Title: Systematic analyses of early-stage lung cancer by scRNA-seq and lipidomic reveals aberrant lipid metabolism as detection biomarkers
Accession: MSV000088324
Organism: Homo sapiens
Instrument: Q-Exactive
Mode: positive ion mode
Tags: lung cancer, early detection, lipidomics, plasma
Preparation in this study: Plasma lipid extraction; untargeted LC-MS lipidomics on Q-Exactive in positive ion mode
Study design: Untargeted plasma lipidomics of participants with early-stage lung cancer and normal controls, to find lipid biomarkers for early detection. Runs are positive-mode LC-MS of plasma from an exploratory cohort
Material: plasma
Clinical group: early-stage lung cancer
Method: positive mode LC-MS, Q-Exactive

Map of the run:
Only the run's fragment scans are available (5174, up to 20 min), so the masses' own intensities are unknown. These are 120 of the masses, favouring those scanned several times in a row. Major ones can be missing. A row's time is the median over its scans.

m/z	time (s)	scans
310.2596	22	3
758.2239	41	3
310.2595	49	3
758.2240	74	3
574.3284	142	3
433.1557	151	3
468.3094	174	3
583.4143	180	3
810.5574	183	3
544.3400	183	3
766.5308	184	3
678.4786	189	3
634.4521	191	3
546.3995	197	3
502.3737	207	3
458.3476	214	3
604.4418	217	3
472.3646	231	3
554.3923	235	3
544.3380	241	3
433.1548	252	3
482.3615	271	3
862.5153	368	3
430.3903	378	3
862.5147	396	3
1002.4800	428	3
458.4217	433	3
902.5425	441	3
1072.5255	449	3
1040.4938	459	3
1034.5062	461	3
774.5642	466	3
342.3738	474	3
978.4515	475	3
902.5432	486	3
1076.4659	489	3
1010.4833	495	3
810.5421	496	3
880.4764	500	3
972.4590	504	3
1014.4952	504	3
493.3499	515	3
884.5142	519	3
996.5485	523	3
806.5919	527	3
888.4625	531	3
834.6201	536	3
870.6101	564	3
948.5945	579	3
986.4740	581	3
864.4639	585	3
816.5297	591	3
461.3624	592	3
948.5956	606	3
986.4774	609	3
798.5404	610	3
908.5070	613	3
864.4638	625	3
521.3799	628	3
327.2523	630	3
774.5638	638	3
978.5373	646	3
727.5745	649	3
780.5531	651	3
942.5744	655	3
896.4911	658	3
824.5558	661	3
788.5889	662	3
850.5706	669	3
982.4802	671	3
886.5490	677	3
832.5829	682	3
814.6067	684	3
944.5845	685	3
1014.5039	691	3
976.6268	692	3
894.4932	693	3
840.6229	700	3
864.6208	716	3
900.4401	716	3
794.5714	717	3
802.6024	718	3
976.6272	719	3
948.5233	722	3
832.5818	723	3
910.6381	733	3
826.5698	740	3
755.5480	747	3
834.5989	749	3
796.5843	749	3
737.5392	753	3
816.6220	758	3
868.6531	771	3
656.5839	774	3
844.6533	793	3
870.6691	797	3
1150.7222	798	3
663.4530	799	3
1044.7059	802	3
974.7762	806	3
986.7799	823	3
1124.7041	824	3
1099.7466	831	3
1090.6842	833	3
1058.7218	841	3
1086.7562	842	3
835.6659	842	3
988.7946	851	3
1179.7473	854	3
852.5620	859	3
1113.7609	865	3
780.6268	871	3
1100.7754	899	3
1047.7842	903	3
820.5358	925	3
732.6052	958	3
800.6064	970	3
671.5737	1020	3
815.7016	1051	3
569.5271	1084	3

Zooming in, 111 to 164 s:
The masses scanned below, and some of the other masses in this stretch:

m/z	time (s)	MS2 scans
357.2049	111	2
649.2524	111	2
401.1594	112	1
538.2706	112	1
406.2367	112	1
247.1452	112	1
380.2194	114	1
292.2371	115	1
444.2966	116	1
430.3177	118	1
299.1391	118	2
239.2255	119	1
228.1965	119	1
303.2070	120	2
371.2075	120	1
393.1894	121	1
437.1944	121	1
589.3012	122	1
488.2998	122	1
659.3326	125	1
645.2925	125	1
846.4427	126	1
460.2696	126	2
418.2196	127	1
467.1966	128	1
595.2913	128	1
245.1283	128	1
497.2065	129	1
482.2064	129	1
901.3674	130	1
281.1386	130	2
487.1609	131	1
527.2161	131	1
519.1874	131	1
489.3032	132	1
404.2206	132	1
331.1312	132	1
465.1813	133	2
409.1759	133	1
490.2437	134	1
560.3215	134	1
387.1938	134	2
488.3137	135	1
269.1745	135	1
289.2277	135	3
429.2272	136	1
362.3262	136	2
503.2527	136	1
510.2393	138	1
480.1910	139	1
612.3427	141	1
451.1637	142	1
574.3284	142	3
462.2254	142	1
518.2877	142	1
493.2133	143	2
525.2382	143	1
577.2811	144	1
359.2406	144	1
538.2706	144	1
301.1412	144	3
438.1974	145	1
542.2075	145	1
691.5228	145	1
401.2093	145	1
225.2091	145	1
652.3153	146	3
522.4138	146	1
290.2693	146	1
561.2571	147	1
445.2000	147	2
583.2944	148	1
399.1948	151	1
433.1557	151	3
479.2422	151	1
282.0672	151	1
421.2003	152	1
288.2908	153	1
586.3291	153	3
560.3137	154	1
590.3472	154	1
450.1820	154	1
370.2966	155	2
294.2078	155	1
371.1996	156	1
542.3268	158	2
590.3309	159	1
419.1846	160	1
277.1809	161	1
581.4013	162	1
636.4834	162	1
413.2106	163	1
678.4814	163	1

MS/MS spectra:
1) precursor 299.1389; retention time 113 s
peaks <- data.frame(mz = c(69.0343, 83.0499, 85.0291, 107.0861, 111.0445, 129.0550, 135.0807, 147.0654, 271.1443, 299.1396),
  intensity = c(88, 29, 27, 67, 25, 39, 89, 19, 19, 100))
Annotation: Ion formula probably C17H19N2O3+. This scan alone may not settle the call. Confidence 0.90.

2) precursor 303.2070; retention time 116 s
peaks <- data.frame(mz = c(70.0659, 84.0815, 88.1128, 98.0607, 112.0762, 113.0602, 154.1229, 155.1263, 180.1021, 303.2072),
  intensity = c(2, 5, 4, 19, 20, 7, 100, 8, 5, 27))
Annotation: Fragments: 180.1021 C10H14NO2+, 154.1229 C9H16NO+, 113.0602 C6H9O2+, 112.0762 C6H10NO+, 98.0607 C5H8NO+, 84.0815 C5H10N+. C18H27N2O2+; most likely C18H26N2O2 as [M+H]+. No structure assigned. Confidence 0.81.

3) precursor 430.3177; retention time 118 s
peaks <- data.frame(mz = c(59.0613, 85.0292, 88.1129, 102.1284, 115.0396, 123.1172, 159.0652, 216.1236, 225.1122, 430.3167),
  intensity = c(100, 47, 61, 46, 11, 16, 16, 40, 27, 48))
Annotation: [M+H]+ of CAR 16:1;O2, C23H43NO6 (rule-based lipid annotation). The places of the oxygens and of any double bond are not determined.

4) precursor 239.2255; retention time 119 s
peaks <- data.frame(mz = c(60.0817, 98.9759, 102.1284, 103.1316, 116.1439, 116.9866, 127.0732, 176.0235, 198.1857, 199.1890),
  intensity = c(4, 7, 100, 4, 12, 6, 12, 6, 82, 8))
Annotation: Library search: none. No confident formula. By mass alone: 116.1439 C7H18N+, 102.1284 C6H16N+.

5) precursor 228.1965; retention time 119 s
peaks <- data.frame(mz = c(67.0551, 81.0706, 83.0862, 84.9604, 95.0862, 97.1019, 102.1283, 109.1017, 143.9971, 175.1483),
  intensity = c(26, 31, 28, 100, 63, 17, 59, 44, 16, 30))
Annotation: Fragment formulas: 175.1483 C13H19+, 109.1017 C8H13+, 102.1283 C6H16N+, 95.0862 C7H11+, 83.0862 C6H11+, 81.0706 C6H9+. Ion formula C13H26NO2+; adduct and structure open. Confidence 0.92.

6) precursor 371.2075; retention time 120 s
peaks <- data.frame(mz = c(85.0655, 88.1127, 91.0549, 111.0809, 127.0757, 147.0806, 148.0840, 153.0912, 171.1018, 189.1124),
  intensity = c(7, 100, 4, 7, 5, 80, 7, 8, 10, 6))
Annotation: Ion formula probably C19H31O7+. This spectrum alone may not be enough to confirm it. Much of the strong signal is not assigned to this ion.

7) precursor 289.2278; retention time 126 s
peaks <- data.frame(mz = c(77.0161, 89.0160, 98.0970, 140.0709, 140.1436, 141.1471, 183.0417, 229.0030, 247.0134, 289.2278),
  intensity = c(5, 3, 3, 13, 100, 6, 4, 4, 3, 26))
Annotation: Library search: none. Formula candidates: C18H29N2O+, score 0.39. By mass alone: 140.1436 C9H18N+.

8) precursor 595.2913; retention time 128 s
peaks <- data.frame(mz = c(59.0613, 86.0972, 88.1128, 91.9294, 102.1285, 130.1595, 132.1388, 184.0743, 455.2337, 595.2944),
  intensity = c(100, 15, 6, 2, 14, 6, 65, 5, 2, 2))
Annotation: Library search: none. No confident formula. By mass alone: 132.1388 C7H18NO+, 130.1595 C8H20N+, 102.1285 C6H16N+, 86.0972 C5H12N+, 59.0613 C2H7N2+.

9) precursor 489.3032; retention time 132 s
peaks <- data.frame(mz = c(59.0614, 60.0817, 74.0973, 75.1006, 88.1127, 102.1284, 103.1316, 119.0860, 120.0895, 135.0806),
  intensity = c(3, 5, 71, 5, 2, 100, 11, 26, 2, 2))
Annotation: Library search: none. No confident formula. By mass alone: 119.0860 C9H11+, 102.1284 C6H16N+, 74.0973 C4H12N+.

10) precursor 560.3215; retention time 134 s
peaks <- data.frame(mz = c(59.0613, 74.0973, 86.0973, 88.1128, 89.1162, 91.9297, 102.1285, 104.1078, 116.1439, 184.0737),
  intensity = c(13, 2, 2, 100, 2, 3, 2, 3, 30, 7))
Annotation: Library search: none. No confident formula. By mass alone: 116.1439 C7H18N+, 88.1128 C5H14N+, 59.0613 C2H7N2+.

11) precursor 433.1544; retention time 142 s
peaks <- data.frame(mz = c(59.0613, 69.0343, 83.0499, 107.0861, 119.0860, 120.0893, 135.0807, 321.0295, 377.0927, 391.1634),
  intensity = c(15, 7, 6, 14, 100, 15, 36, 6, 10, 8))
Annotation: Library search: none. Formula candidates: C20H25N4O5S+, score 0.21; C28H21N2O3+, score 0.08. By mass alone: 119.0860 C9H11+, 107.0861 C8H11+, 59.0613 C2H7N2+.

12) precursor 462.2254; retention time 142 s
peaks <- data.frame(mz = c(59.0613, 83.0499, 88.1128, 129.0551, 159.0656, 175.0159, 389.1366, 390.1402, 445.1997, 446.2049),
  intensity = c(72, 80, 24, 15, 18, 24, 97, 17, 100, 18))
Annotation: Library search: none. Formula candidates: C23H32N3O7+, score 0.32; C24H28N7O3+, score 0.09. Neutral losses: NH3 to 445.1997. By mass alone: 88.1128 C5H14N+, 59.0613 C2H7N2+.

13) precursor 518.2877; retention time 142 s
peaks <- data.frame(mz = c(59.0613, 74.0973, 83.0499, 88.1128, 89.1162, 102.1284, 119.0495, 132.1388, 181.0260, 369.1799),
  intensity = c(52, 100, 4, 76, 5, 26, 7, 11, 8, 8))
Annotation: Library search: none. No confident formula. By mass alone: 132.1388 C7H18NO+, 102.1284 C6H16N+, 88.1128 C5H14N+, 74.0973 C4H12N+, 59.0613 C2H7N2+.

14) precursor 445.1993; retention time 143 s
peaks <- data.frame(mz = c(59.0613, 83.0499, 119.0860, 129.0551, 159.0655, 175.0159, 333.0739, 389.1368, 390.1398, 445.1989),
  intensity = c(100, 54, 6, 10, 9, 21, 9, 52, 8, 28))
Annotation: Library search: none. Formula candidates: C19H30N6NaO3S+, score 0.24. Neutral losses: C4H8 to 389.1368. By mass alone: 119.0860 C9H11+, 59.0613 C2H7N2+.

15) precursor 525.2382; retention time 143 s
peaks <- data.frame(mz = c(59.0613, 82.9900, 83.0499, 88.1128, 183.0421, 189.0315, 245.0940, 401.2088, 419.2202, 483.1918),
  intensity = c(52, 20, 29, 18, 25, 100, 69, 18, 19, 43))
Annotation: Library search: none. No confident formula. Neutral losses: C3H6 to 483.1918. By mass alone: 88.1128 C5H14N+, 59.0613 C2H7N2+.

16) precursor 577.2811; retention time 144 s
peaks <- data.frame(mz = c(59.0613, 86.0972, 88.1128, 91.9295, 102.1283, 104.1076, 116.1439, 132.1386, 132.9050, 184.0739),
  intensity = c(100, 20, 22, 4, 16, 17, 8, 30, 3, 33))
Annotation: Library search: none. No confident formula. By mass alone: 132.1386 C7H18NO+, 104.1076 C5H14NO+, 88.1128 C5H14N+, 86.0972 C5H12N+, 59.0613 C2H7N2+. Often a marker: 104.1076 (choline); isomers are possible.

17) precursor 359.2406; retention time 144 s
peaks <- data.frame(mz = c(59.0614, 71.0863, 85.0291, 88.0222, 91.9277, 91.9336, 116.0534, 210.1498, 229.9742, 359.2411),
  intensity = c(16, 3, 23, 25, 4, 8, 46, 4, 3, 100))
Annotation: Ion formula C17H36NaO6+; adduct and structure open. This ion alone may not settle the call.

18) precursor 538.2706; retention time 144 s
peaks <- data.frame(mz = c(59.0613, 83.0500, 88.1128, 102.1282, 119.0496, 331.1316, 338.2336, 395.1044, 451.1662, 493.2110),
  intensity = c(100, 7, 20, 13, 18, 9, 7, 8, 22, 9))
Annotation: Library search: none. No confident formula. By mass alone: 102.1282 C6H16N+, 88.1128 C5H14N+, 59.0613 C2H7N2+.

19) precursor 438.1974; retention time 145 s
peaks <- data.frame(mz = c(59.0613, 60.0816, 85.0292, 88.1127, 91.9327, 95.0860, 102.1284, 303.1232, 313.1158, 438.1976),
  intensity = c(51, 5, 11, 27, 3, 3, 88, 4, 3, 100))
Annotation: Ion formula probably C18H32NO11+. This spectrum alone may not be enough to confirm it. Confidence 0.58.

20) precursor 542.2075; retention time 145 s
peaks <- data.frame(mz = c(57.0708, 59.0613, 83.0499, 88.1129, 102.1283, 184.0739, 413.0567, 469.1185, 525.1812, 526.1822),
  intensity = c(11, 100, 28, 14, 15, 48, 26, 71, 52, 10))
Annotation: Peaks explained: 525.1812 C25H35O8P2+, 469.1185 C21H27O8P2+, 83.0499 C5H7O+. Ion formula probably C25H38NO8P2+. Confidence 0.58.

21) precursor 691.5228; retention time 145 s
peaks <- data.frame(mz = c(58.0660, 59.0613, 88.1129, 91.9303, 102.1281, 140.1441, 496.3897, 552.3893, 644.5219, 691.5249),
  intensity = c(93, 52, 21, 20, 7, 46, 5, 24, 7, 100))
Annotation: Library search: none. No confident formula. By mass alone: 140.1441 C9H18N+, 102.1281 C6H16N+, 88.1129 C5H14N+, 59.0613 C2H7N2+, 58.0660 C3H8N+.

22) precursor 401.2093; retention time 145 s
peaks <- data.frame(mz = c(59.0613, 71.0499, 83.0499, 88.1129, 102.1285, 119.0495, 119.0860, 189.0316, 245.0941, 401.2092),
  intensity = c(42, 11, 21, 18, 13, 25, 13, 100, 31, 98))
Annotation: Ion formula probably C20H34O6P+. Confidence 0.61.

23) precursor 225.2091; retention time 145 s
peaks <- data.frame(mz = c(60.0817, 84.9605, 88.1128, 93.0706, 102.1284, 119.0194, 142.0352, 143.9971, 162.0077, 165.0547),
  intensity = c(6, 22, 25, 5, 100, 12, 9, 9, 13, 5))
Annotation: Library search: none. No confident formula. By mass alone: 102.1284 C6H16N+, 88.1128 C5H14N+, 60.0817 C3H10N+.

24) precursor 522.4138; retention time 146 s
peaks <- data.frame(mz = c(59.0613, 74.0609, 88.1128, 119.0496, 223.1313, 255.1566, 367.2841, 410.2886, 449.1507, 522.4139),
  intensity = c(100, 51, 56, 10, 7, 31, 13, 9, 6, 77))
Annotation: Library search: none. No confident formula. By mass alone: 88.1128 C5H14N+, 74.0609 C3H8NO+, 59.0613 C2H7N2+.

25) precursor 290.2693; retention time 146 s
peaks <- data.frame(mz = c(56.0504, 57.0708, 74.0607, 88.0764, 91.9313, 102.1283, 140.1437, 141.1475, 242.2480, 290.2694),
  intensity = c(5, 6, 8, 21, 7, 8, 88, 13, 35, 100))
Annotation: Ion formula probably C16H36NO3+. Confidence 0.82.
Structure candidates for C16H36NO3 [M]+, most likely first: dodecyl-hydroxy-bis(2-hydroxyethyl)azanium, CCCCCCCCCCCC[N+](O)(CCO)CCO 47%; CCCCCCCCCCCC[N+](CO)(CO)CCO (in silico) 5%; none of these 48%

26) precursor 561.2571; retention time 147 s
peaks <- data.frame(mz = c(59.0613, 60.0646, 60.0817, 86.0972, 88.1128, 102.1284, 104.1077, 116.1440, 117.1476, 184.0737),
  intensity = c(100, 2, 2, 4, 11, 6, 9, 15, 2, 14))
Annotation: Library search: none. No confident formula. By mass alone: 116.1440 C7H18N+, 104.1077 C5H14NO+, 102.1284 C6H16N+, 88.1128 C5H14N+, 59.0613 C2H7N2+.

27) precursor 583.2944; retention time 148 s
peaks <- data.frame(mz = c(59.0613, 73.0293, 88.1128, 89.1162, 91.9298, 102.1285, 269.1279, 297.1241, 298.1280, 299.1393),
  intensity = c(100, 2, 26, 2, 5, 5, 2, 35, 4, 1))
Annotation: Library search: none. No confident formula. By mass alone: 88.1128 C5H14N+, 59.0613 C2H7N2+.

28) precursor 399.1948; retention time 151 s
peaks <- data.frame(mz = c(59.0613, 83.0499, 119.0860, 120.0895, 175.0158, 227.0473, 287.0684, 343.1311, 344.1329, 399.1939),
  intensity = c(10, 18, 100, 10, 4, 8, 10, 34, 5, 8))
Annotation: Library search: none. No confident formula. By mass alone: 119.0860 C9H11+, 59.0613 C2H7N2+.

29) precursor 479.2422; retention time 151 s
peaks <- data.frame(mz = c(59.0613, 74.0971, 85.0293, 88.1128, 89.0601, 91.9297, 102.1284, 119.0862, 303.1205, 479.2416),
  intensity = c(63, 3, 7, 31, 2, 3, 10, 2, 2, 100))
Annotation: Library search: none. No confident formula. By mass alone: 102.1284 C6H16N+, 88.1128 C5H14N+, 85.0293 C4H5O2+, 59.0613 C2H7N2+.

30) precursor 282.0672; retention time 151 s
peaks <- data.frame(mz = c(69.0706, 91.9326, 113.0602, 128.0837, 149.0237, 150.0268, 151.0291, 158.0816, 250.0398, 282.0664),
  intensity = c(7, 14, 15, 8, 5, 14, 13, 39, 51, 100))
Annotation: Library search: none. No confident formula. Neutral losses: C5H8O4 to 150.0268. By mass alone: 69.0706 C5H9+.

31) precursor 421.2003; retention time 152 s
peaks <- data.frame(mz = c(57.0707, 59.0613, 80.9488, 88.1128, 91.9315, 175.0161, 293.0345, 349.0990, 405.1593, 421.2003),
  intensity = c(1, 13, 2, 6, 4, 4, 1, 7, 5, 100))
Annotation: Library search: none. No confident formula. By mass alone: 88.1128 C5H14N+, 59.0613 C2H7N2+, 57.0707 C4H9+.

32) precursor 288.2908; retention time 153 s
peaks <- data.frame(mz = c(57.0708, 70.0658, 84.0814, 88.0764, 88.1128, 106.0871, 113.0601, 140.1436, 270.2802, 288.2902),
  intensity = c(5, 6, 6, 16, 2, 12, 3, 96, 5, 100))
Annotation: Ion formula C17H38NO2+; adduct and structure open. Confidence 0.99.

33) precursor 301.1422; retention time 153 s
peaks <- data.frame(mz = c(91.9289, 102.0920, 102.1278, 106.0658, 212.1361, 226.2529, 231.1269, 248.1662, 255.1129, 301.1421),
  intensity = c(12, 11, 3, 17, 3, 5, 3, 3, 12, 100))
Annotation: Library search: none. No confident formula. By mass alone: 106.0658 C7H8N+, 102.1278 C6H16N+.

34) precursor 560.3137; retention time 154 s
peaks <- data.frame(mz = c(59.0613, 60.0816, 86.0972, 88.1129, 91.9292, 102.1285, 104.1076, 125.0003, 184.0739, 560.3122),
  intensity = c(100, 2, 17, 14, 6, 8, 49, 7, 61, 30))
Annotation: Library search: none. No confident formula. By mass alone: 104.1076 C5H14NO+, 102.1285 C6H16N+, 88.1129 C5H14N+, 86.0972 C5H12N+, 59.0613 C2H7N2+. Often a marker: 104.1076 (choline); isomers are possible.

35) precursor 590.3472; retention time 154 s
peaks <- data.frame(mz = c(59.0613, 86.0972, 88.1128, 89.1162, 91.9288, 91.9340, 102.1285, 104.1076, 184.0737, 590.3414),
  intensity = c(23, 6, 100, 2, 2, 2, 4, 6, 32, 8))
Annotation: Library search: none. No confident formula. By mass alone: 104.1076 C5H14NO+, 88.1128 C5H14N+, 86.0972 C5H12N+, 59.0613 C2H7N2+.

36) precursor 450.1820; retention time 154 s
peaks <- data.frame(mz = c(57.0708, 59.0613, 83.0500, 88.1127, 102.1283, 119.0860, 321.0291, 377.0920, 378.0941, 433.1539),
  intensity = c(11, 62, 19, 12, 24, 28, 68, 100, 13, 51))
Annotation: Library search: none. Formula candidates: C28H24N3O3+, score 0.78; C20H28N5O5S+, score 0.09. Top candidate: [M+H]+ of C28H23N3O3. Under C28H24N3O3+: fragments: 433.1539 C28H21N2O3+, 377.0920 C24H13N2O3+, 119.0860 C9H11+, 83.0500 C5H7O+, 59.0613 C2H7N2+, 57.0708 C4H9+.

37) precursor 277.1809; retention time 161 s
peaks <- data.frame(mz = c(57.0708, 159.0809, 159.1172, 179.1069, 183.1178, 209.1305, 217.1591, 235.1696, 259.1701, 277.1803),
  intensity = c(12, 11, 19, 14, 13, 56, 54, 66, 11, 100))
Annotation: C17H25O3+; most likely C17H24O3 as [M+H]+. No structure assigned. Confidence 0.82.

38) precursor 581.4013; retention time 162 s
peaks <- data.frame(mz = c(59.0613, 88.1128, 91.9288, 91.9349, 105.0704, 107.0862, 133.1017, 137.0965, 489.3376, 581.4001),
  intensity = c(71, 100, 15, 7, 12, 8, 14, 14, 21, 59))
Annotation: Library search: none. No confident formula. By mass alone: 133.1017 C10H13+, 107.0862 C8H11+, 105.0704 C8H9+, 88.1128 C5H14N+, 59.0613 C2H7N2+.

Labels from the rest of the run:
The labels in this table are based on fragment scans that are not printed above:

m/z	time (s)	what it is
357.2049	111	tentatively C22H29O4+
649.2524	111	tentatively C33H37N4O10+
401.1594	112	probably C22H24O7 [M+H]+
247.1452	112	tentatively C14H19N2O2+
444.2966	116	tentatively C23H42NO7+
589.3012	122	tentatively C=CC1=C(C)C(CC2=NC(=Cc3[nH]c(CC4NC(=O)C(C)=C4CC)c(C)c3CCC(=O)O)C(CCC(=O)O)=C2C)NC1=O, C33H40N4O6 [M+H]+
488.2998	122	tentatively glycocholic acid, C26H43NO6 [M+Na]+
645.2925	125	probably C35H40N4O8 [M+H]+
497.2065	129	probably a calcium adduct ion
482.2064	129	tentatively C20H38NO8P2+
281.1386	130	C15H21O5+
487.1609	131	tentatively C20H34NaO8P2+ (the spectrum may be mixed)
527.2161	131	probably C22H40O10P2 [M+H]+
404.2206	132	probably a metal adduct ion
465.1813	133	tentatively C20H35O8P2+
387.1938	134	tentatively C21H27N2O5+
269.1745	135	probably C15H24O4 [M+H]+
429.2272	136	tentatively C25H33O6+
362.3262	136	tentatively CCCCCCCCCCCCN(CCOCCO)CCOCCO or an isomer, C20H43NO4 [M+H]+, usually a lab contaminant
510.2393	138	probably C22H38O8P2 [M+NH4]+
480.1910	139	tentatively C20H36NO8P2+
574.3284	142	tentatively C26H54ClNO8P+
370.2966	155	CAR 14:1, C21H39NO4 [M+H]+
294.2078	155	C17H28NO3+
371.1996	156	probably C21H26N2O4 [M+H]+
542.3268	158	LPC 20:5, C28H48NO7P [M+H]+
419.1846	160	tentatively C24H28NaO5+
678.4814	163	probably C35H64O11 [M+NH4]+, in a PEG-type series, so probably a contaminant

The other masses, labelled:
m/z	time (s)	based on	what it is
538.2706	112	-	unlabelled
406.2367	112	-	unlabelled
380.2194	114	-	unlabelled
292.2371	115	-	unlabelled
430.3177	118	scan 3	CAR 16:1;O2, C23H43NO6 [M+H]+
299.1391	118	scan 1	tentatively C17H19N2O3+
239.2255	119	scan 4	unlabelled
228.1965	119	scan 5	C13H26NO2+
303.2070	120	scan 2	probably C18H26N2O2 [M+H]+
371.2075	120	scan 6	tentatively C19H31O7+ (the spectrum may be mixed)
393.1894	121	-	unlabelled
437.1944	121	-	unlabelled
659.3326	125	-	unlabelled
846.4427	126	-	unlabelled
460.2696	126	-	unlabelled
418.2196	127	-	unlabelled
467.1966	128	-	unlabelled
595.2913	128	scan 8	unlabelled
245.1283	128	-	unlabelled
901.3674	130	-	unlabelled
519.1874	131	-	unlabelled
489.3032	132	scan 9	unlabelled
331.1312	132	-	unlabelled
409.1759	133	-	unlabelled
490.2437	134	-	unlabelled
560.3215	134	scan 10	unlabelled
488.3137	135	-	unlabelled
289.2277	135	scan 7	unlabelled
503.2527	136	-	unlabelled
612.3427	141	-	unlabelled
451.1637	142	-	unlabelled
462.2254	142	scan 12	unlabelled
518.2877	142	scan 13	unlabelled
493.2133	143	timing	probably [M+H]+ of the molecule that gives 510.2393 (C22H38O8P2)
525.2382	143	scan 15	unlabelled
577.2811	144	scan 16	unlabelled
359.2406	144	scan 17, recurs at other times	probably C17H36NaO6+ (perhaps background, or a peak's tail)
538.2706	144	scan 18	unlabelled
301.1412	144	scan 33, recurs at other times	unlabelled (perhaps background, or a peak's tail)
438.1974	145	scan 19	tentatively C18H32NO11+
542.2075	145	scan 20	tentatively C25H38NO8P2+
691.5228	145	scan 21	unlabelled
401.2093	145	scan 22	tentatively C20H34O6P+
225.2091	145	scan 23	unlabelled
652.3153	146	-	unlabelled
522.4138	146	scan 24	unlabelled
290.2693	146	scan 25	tentatively C16H36NO3+
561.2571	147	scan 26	unlabelled
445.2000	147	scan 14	unlabelled
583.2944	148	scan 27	unlabelled
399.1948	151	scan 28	unlabelled
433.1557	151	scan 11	unlabelled
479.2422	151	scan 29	unlabelled
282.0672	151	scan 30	unlabelled
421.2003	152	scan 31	unlabelled
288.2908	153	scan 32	C17H38NO2+
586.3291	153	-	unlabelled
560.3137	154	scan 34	unlabelled
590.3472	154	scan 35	unlabelled
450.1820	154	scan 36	unlabelled
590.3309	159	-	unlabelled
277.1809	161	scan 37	probably C17H24O3 [M+H]+
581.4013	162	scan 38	unlabelled
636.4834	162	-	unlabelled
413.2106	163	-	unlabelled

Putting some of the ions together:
- At 138 s, 2 masses probably come from one molecule, C22H38O8P2: 510.2393 [M+NH4]+ and 493.2133 [M+H]+.